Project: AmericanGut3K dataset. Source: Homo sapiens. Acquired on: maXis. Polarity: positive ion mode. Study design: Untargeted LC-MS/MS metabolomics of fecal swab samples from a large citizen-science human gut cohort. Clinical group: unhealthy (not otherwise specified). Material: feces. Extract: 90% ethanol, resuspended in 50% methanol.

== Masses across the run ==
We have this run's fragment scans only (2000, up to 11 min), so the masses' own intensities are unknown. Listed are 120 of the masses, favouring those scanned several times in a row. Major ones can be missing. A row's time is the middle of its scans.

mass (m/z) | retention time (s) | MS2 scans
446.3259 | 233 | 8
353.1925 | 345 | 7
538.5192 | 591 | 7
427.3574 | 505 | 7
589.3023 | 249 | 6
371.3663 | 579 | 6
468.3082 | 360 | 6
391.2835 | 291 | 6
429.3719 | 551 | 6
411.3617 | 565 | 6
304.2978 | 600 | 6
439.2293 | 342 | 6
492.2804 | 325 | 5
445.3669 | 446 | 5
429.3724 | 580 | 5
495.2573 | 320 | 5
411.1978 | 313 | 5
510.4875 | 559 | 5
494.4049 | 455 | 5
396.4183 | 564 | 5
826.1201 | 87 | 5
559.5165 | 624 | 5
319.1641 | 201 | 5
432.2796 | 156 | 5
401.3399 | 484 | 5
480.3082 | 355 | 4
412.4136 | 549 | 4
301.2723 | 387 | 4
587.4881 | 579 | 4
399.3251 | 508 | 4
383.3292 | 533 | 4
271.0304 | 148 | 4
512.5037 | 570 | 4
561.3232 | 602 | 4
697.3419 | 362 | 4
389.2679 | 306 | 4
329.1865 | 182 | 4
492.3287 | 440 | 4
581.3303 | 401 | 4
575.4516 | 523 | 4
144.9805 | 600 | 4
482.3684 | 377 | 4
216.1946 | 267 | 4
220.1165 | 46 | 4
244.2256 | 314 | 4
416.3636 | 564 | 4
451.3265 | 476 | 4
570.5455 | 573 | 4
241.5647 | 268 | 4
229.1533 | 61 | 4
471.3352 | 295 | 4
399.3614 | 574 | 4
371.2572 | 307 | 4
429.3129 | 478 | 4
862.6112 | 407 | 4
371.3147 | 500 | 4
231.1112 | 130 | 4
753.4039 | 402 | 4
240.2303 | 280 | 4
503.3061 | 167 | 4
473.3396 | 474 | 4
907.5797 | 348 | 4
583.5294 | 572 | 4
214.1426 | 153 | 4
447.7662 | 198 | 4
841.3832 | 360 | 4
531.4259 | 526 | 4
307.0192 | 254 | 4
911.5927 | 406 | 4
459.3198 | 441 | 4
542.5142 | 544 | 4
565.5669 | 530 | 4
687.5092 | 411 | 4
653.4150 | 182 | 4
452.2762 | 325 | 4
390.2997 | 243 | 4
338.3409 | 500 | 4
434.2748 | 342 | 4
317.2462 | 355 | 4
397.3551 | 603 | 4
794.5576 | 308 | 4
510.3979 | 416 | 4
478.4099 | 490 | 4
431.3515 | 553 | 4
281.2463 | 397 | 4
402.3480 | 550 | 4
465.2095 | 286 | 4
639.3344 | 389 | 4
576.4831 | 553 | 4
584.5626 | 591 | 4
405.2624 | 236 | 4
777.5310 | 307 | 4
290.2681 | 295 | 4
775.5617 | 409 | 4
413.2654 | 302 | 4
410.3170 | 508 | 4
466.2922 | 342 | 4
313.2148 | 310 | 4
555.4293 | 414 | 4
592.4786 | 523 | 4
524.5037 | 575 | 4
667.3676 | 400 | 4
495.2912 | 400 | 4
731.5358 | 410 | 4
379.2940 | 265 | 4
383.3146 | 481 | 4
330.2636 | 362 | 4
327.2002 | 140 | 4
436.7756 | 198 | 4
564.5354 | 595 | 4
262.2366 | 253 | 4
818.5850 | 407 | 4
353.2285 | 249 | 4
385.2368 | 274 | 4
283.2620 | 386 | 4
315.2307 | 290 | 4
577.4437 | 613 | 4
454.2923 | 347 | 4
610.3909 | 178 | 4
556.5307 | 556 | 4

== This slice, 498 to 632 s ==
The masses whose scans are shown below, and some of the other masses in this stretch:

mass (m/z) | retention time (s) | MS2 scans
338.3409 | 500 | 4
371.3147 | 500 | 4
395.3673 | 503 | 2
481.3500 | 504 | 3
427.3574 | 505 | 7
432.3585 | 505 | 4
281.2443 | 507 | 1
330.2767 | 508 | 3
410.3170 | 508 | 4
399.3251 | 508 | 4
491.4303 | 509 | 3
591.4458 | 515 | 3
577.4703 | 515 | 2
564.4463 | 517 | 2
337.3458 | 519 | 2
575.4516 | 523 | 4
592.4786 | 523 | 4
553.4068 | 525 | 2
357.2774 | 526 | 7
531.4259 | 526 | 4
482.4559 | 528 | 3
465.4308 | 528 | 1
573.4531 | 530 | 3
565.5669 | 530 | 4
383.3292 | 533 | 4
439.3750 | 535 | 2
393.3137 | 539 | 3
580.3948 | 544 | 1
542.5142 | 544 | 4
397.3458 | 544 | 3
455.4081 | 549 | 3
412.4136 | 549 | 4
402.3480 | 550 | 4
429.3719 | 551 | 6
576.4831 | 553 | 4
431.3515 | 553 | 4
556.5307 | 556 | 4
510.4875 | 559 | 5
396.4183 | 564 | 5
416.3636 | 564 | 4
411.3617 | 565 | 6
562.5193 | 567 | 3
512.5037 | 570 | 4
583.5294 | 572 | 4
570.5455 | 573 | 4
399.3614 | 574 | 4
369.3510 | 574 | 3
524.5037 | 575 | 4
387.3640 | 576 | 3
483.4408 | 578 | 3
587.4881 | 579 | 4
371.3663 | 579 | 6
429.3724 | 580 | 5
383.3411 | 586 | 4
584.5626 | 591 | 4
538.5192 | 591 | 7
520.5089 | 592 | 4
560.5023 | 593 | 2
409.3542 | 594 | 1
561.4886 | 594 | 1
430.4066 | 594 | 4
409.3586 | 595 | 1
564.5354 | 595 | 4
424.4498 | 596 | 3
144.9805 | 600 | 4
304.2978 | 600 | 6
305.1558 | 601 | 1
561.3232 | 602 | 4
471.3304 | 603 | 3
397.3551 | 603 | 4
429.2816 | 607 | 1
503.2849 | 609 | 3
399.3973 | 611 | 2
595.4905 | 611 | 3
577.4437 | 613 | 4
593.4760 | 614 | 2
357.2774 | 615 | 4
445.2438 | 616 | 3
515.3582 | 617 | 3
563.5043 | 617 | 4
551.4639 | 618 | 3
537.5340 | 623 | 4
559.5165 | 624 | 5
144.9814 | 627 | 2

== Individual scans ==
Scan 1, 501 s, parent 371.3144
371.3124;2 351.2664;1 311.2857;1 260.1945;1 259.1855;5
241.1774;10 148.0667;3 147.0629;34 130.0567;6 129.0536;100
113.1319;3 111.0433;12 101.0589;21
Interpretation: Level 3: C22H42O4 | [M+H]+ | Di(2-ethylhexyl) adipate or isomer | CCCCC(CC)COC(=O)CCCCC(=O)OCC(CC)CCCC. (Lipids and lipid-like molecules > Fatty Acyls).
Peak assignments: m/z 101.0589 C5H9O2+ | m/z 111.0433 C6H7O2+ | m/z 129.0536 C6H9O3+ | m/z 147.0629 C6H11O4+ | m/z 241.1774 C14H25O3+ (loss of C8H18O) | m/z 371.3124 precursor

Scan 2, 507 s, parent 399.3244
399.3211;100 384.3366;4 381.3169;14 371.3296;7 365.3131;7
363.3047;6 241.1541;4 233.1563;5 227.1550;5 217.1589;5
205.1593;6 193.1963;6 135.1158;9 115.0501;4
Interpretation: Best ion formula, uncertain: C27H43O2+.

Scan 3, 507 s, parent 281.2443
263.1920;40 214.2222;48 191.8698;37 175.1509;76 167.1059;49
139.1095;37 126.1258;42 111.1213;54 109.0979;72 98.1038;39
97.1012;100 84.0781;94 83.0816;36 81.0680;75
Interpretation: Best ion formula, uncertain: C18H33O2+. A better scan would help confirm this. Much of the strong signal is not assigned to this ion.

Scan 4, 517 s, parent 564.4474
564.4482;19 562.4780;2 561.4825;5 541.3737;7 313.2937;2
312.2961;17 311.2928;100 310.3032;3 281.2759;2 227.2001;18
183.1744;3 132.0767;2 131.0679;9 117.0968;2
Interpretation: Likely formula C30H58O8 ([M+NH4]+, ion C30H62NO8+). Class: Carboxylic acids and derivatives.
Peak assignments: m/z 131.0679 C6H11O3+ | m/z 227.2001 C14H27O2+ | m/z 311.2928 C20H39O2+ | m/z 564.4482 precursor
Ranked candidates for C30H58O8 [M+NH4]+: CCCCCCCCCCCCCCCCCC(=O)OCCOCCOCCOCCOCC(=O)OCC (in silico), p=0.14 | CCCCCCCCCCCCCCCCCC(=O)OCCOCCOCCOCCOCCC(=O)OC, p=0.07 | none of these, p=0.79

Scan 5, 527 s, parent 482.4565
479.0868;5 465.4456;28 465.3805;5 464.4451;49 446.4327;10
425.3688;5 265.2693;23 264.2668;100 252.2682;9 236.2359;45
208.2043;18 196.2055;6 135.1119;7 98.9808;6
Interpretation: ceramide; Cer 30:1;O2; C30H59NO3; [M+H]+.
Peak assignments: m/z 196.2055 C13H26N+ | m/z 208.2043 C14H26N+ | m/z 236.2359 C16H30N+ | m/z 252.2682 C17H34N+ | m/z 264.2668 C18H34N+ | m/z 446.4327 C30H56NO+ (loss of 2 H2O) | m/z 464.4451 C30H58NO2+ (loss of H2O)

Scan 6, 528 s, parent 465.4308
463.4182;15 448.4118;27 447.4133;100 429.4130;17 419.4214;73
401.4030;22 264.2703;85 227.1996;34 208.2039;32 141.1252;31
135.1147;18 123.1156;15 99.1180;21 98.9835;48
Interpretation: Best ion formula, uncertain: C30H57O3+.

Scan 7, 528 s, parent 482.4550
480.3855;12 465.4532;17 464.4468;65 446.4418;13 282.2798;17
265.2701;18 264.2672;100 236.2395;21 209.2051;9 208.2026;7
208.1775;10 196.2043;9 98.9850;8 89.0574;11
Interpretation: Fragments are those of a ceramide. Mass fits Cer 18:1;O2/12:0, C30H59NO3, as [M+H]+.
Peak assignments: m/z 196.2043 C13H26N+ | m/z 208.2026 C14H26N+ | m/z 264.2672 C18H34N+

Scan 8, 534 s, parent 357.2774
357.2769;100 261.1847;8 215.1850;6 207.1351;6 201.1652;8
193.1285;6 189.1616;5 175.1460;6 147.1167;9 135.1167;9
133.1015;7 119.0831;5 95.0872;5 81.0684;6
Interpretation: Ion formula C24H37O2+; adduct and structure open. Class: Steroids and steroid derivatives.
Peak assignments: m/z 81.0684 C6H9+ | m/z 135.1167 C10H15+ | m/z 147.1167 C11H15+ | m/z 175.1460 C13H19+ (loss of C11H18O2) | m/z 189.1616 C14H21+ (loss of C10H16O2) | m/z 207.1351 C13H19O2+ (loss of C11H18) | m/z 261.1847 C17H25O2+ (loss of C7H12) | m/z 357.2769 precursor

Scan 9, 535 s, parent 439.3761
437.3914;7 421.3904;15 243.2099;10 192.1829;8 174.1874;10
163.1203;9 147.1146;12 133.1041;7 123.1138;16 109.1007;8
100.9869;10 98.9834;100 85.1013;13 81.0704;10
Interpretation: Best ion formula, uncertain: C27H51O4+. A better scan would help confirm this. Much of the strong signal is not assigned to this ion.

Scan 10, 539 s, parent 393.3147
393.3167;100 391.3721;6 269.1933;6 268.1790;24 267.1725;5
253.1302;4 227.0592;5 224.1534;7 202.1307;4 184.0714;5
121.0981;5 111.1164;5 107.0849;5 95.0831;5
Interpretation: Ranked ion formulas (unconfirmed): C28H41O+, score 0.62. If C28H41O+: fragments: 267.1725 C19H23O+, 111.1164 C8H15+, 107.0849 C8H11+. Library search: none.

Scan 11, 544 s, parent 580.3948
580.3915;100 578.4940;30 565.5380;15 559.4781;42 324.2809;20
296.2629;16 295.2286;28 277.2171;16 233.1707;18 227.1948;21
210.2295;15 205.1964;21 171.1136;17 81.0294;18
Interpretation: No formula scored well. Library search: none.

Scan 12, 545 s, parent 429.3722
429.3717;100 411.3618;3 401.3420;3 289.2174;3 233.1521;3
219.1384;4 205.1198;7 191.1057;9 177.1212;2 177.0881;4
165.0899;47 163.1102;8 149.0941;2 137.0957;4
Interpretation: Ion formula C29H49O2+; adduct and structure open. Class: Prenol lipids.
Peak assignments: m/z 137.0957 C9H13O+ | m/z 149.0941 C10H13O+ | m/z 163.1102 C11H15O+ | m/z 165.0899 C10H13O2+ | m/z 177.0881 C11H13O2+ | m/z 191.1057 C12H15O2+ | m/z 205.1198 C13H17O2+ | m/z 233.1521 C15H21O2+ (loss of C14H28) | m/z 411.3618 C29H47O+ (loss of H2O) | m/z 429.3717 precursor

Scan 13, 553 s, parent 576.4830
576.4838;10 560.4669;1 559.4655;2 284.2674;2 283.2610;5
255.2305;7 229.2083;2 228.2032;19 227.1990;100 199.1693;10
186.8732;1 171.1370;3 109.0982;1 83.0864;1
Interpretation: Ion formula C32H66NO7+; adduct and structure open. Another ion of the same compound would help confirm this.
Peak assignments: m/z 227.1990 C14H27O2+ | m/z 255.2305 C16H31O2+ | m/z 283.2610 C18H35O2+ | m/z 576.4838 precursor

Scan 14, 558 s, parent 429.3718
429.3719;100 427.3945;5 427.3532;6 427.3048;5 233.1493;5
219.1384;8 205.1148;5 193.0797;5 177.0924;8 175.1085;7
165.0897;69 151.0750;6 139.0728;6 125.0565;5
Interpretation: Ion formula C29H49O2+; adduct and structure open.
Peak assignments: m/z 139.0728 C8H11O2+ | m/z 151.0750 C9H11O2+ | m/z 165.0897 C10H13O2+ | m/z 429.3719 precursor

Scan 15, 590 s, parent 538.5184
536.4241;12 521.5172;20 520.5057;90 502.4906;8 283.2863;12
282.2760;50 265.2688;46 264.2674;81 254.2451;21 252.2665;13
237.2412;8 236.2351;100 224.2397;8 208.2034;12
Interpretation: Cer 34:1;O2, C34H67NO3, [M+H]+; ceramide by its class-specific fragments.
Peak assignments: m/z 208.2034 C14H26N+ | m/z 236.2351 C16H30N+ | m/z 252.2665 C17H34N+ | m/z 254.2451 C16H32NO+ | m/z 264.2674 C18H34N+ | m/z 282.2760 C18H36NO+ | m/z 502.4906 C34H64NO+ (loss of 2 H2O) | m/z 520.5057 C34H66NO2+ (loss of H2O)

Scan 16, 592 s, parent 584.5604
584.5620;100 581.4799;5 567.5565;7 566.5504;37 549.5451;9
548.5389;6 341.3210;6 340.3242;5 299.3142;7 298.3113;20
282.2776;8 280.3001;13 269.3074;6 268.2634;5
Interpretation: Neutral losses: 2 H2O to 548.5389. No formula scored well. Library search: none.

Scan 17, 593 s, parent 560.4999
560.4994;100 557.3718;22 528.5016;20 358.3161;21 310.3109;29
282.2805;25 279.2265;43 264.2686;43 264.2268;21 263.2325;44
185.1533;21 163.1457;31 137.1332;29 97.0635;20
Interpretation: Comes out with scan 15, and together they fit one molecule, C34H67NO3, as [M+H]+ there and [M+Na]+ here. Going by this scan only: Ion formula C36H66NO3+; adduct and structure open. A better scan would help confirm this.

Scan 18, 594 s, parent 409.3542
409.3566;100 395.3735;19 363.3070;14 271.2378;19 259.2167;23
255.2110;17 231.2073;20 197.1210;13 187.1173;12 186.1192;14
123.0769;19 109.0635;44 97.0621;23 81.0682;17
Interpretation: No formula scored well. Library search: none.

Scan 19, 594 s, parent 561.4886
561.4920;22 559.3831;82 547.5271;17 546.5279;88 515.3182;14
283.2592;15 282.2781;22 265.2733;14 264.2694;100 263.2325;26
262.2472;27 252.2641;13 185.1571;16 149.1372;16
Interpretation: Best ion formula, uncertain: C36H65O4+. A better scan would help confirm this. Much of the strong signal is not assigned to this ion.

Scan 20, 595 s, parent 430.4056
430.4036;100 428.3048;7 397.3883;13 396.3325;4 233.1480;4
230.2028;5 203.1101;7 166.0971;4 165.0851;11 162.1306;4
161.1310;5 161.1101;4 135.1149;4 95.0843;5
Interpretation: Best ion formula, uncertain: C29H52NO+. A better scan would help confirm this.

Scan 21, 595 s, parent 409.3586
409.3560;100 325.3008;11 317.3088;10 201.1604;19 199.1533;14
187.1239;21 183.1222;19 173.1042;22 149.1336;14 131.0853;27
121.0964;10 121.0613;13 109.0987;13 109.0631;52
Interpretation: By mass alone: 131.0853 C10H11+. No formula scored well. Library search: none.

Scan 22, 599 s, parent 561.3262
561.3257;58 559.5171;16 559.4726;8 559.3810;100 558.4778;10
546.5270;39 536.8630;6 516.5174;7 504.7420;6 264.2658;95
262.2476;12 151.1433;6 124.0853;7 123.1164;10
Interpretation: By mass alone: 123.1164 C9H15+. No formula scored well. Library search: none.

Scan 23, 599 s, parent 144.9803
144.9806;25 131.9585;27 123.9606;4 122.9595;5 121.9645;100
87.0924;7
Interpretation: Best ion formula, uncertain: C2H7ClO3P+. A better scan would help confirm this. Much of the strong signal is not assigned to this ion.

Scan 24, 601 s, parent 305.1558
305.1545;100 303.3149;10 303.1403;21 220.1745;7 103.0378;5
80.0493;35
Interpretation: By mass alone: 103.0378 C4H7O3+, 80.0493 C5H6N+. No formula scored well. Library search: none.

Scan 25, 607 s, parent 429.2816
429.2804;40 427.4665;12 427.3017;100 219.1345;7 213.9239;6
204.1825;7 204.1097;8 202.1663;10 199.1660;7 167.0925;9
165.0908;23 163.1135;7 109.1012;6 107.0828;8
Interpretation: By mass alone: 165.0908 C10H13O2+, 109.1012 C8H13+. No formula scored well. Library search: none.

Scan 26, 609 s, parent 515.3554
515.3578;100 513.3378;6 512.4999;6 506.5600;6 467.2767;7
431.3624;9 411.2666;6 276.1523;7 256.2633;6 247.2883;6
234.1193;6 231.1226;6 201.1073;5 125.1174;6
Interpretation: Best ion formula, uncertain: C28H51O8+. A better scan would help confirm this.

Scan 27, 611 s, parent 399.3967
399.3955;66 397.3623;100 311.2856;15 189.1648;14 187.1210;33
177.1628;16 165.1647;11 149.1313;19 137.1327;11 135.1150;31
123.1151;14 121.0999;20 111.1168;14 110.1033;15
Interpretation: Best ion formula, uncertain: C29H51+. A better scan would help confirm this.

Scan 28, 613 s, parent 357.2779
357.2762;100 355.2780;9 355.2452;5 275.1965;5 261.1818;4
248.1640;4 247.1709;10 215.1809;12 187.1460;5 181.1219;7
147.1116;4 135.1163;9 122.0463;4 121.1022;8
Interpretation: Ion formula C24H37O2+; adduct and structure open.

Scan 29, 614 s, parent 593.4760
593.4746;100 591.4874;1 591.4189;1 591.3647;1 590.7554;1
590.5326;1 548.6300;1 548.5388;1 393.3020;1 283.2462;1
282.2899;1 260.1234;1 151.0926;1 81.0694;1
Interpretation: Best ion formula, uncertain: C36H65O6+. A better scan would help confirm this.

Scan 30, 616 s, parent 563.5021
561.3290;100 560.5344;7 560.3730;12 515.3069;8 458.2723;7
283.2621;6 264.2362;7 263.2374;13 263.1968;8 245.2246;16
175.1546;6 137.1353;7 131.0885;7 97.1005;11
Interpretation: Best ion formula, uncertain: C36H67O4+. Much of the strong signal is not assigned to this ion.

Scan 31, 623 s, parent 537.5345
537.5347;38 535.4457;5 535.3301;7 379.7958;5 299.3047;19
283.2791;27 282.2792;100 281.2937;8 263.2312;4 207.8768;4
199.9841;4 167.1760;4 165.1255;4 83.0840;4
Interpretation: Ion formula C34H69N2O2+; adduct and structure open. A better scan would help confirm this.

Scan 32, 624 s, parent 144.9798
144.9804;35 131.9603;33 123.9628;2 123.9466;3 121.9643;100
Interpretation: Reads as inorganic or metal-containing ion. A better scan would help confirm this.

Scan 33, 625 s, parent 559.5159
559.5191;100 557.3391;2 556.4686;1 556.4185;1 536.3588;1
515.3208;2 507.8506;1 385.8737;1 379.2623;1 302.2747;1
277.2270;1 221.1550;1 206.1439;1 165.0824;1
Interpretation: No formula scored well. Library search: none.

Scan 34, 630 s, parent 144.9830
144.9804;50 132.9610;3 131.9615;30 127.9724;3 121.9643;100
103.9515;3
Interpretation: Likely chromium adduct ion: CrC2H7NO3+.

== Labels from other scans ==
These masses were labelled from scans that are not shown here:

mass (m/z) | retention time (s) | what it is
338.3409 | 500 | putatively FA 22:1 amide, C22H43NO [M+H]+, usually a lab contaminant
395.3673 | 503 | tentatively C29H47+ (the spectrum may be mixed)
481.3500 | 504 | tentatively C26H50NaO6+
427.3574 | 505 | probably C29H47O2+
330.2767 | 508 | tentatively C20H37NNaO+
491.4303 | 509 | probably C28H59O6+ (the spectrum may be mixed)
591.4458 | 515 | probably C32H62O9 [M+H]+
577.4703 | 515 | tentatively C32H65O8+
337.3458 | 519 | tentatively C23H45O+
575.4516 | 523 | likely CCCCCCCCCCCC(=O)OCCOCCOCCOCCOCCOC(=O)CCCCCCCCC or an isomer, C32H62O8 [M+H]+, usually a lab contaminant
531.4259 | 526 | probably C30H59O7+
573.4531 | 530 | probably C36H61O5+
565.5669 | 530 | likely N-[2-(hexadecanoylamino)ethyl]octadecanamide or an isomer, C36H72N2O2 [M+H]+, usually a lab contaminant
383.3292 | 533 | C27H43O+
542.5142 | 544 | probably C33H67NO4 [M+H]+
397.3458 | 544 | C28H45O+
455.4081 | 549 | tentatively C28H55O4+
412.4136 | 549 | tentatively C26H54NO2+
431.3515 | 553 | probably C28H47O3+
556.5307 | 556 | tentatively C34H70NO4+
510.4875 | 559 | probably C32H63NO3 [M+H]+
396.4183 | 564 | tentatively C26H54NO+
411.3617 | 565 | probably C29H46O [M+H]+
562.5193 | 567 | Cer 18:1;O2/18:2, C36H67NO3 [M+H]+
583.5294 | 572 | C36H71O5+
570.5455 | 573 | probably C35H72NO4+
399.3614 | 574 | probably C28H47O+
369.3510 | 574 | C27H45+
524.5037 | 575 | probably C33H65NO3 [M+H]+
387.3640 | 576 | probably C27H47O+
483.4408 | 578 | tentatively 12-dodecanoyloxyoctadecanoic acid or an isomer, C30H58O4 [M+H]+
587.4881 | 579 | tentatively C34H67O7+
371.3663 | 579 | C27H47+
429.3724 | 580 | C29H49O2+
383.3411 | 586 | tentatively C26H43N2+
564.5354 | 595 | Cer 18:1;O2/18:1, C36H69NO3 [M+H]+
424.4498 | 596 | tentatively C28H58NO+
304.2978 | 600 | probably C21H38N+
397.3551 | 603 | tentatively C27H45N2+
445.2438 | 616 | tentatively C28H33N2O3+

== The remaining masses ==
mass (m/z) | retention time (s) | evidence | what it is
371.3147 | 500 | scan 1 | tentatively Di(2-ethylhexyl) adipate or an isomer, C22H42O4 [M+H]+, usually a lab contaminant
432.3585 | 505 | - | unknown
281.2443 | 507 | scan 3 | tentatively C18H33O2+ (the spectrum may be mixed)
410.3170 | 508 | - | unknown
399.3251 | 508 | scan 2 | tentatively C27H43O2+
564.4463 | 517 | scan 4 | probably C30H58O8 [M+NH4]+
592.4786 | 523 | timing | probably [M+NH4]+ of the molecule that gives 575.4516 (C32H62O8), usually a lab contaminant
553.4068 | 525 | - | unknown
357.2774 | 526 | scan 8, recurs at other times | C24H37O2+ (perhaps background, or a peak's tail)
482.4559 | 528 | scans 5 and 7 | Cer 30:1;O2, C30H59NO3 [M+H]+
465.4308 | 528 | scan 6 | tentatively C30H57O3+
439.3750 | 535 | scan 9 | tentatively C27H51O4+ (the spectrum may be mixed)
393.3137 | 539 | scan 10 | unknown
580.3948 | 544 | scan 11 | unknown
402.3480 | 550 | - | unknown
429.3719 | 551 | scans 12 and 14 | C29H49O2+
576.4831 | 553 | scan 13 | probably C32H66NO7+
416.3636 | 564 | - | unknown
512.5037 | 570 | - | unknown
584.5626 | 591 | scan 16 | unknown
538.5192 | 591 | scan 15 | Cer 34:1;O2, C34H67NO3 [M+H]+
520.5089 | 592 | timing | probably [M+H-H2O]+ of the molecule that gives 538.5192 (Cer 34:1;O2)
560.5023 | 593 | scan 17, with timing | probably C36H66NO3+, though it may just be [M+Na]+ of the molecule that gives 538.5192 (Cer 34:1;O2)
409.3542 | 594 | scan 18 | unknown
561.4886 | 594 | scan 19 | tentatively C36H65O4+ (the spectrum may be mixed)
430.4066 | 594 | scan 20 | tentatively C29H52NO+
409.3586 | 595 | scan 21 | unknown
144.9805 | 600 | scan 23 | tentatively C2H7ClO3P+ (the spectrum may be mixed)
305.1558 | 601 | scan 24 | unknown
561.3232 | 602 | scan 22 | unknown
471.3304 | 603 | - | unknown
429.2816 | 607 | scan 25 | unknown
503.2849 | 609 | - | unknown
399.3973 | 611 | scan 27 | tentatively C29H51+
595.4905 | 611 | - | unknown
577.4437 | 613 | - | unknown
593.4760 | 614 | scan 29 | tentatively C36H65O6+
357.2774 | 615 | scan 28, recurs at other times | probably C24H37O2+ (perhaps background, or a peak's tail)
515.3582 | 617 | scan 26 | tentatively C28H51O8+
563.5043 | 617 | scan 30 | tentatively C36H67O4+ (the spectrum may be mixed)
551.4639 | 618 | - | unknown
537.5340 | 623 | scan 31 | probably C34H69N2O2+
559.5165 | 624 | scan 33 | unknown
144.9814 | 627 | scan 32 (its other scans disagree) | probably an inorganic or metal-containing ion

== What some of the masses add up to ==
- At 523 s, 2 masses probably come from one molecule, likely CCCCCCCCCCCC(=O)OCCOCCOCCOCCOCCOC(=O)CCCCCCCCC or an isomer (C32H62O8), usually a lab contaminant: 575.4516 [M+H]+ and 592.4786 [M+NH4]+.
- At 591 s, 2 masses probably come from one molecule, Cer 34:1;O2 (C34H67NO3): 538.5192 [M+H]+ and 520.5089 [M+H-H2O]+.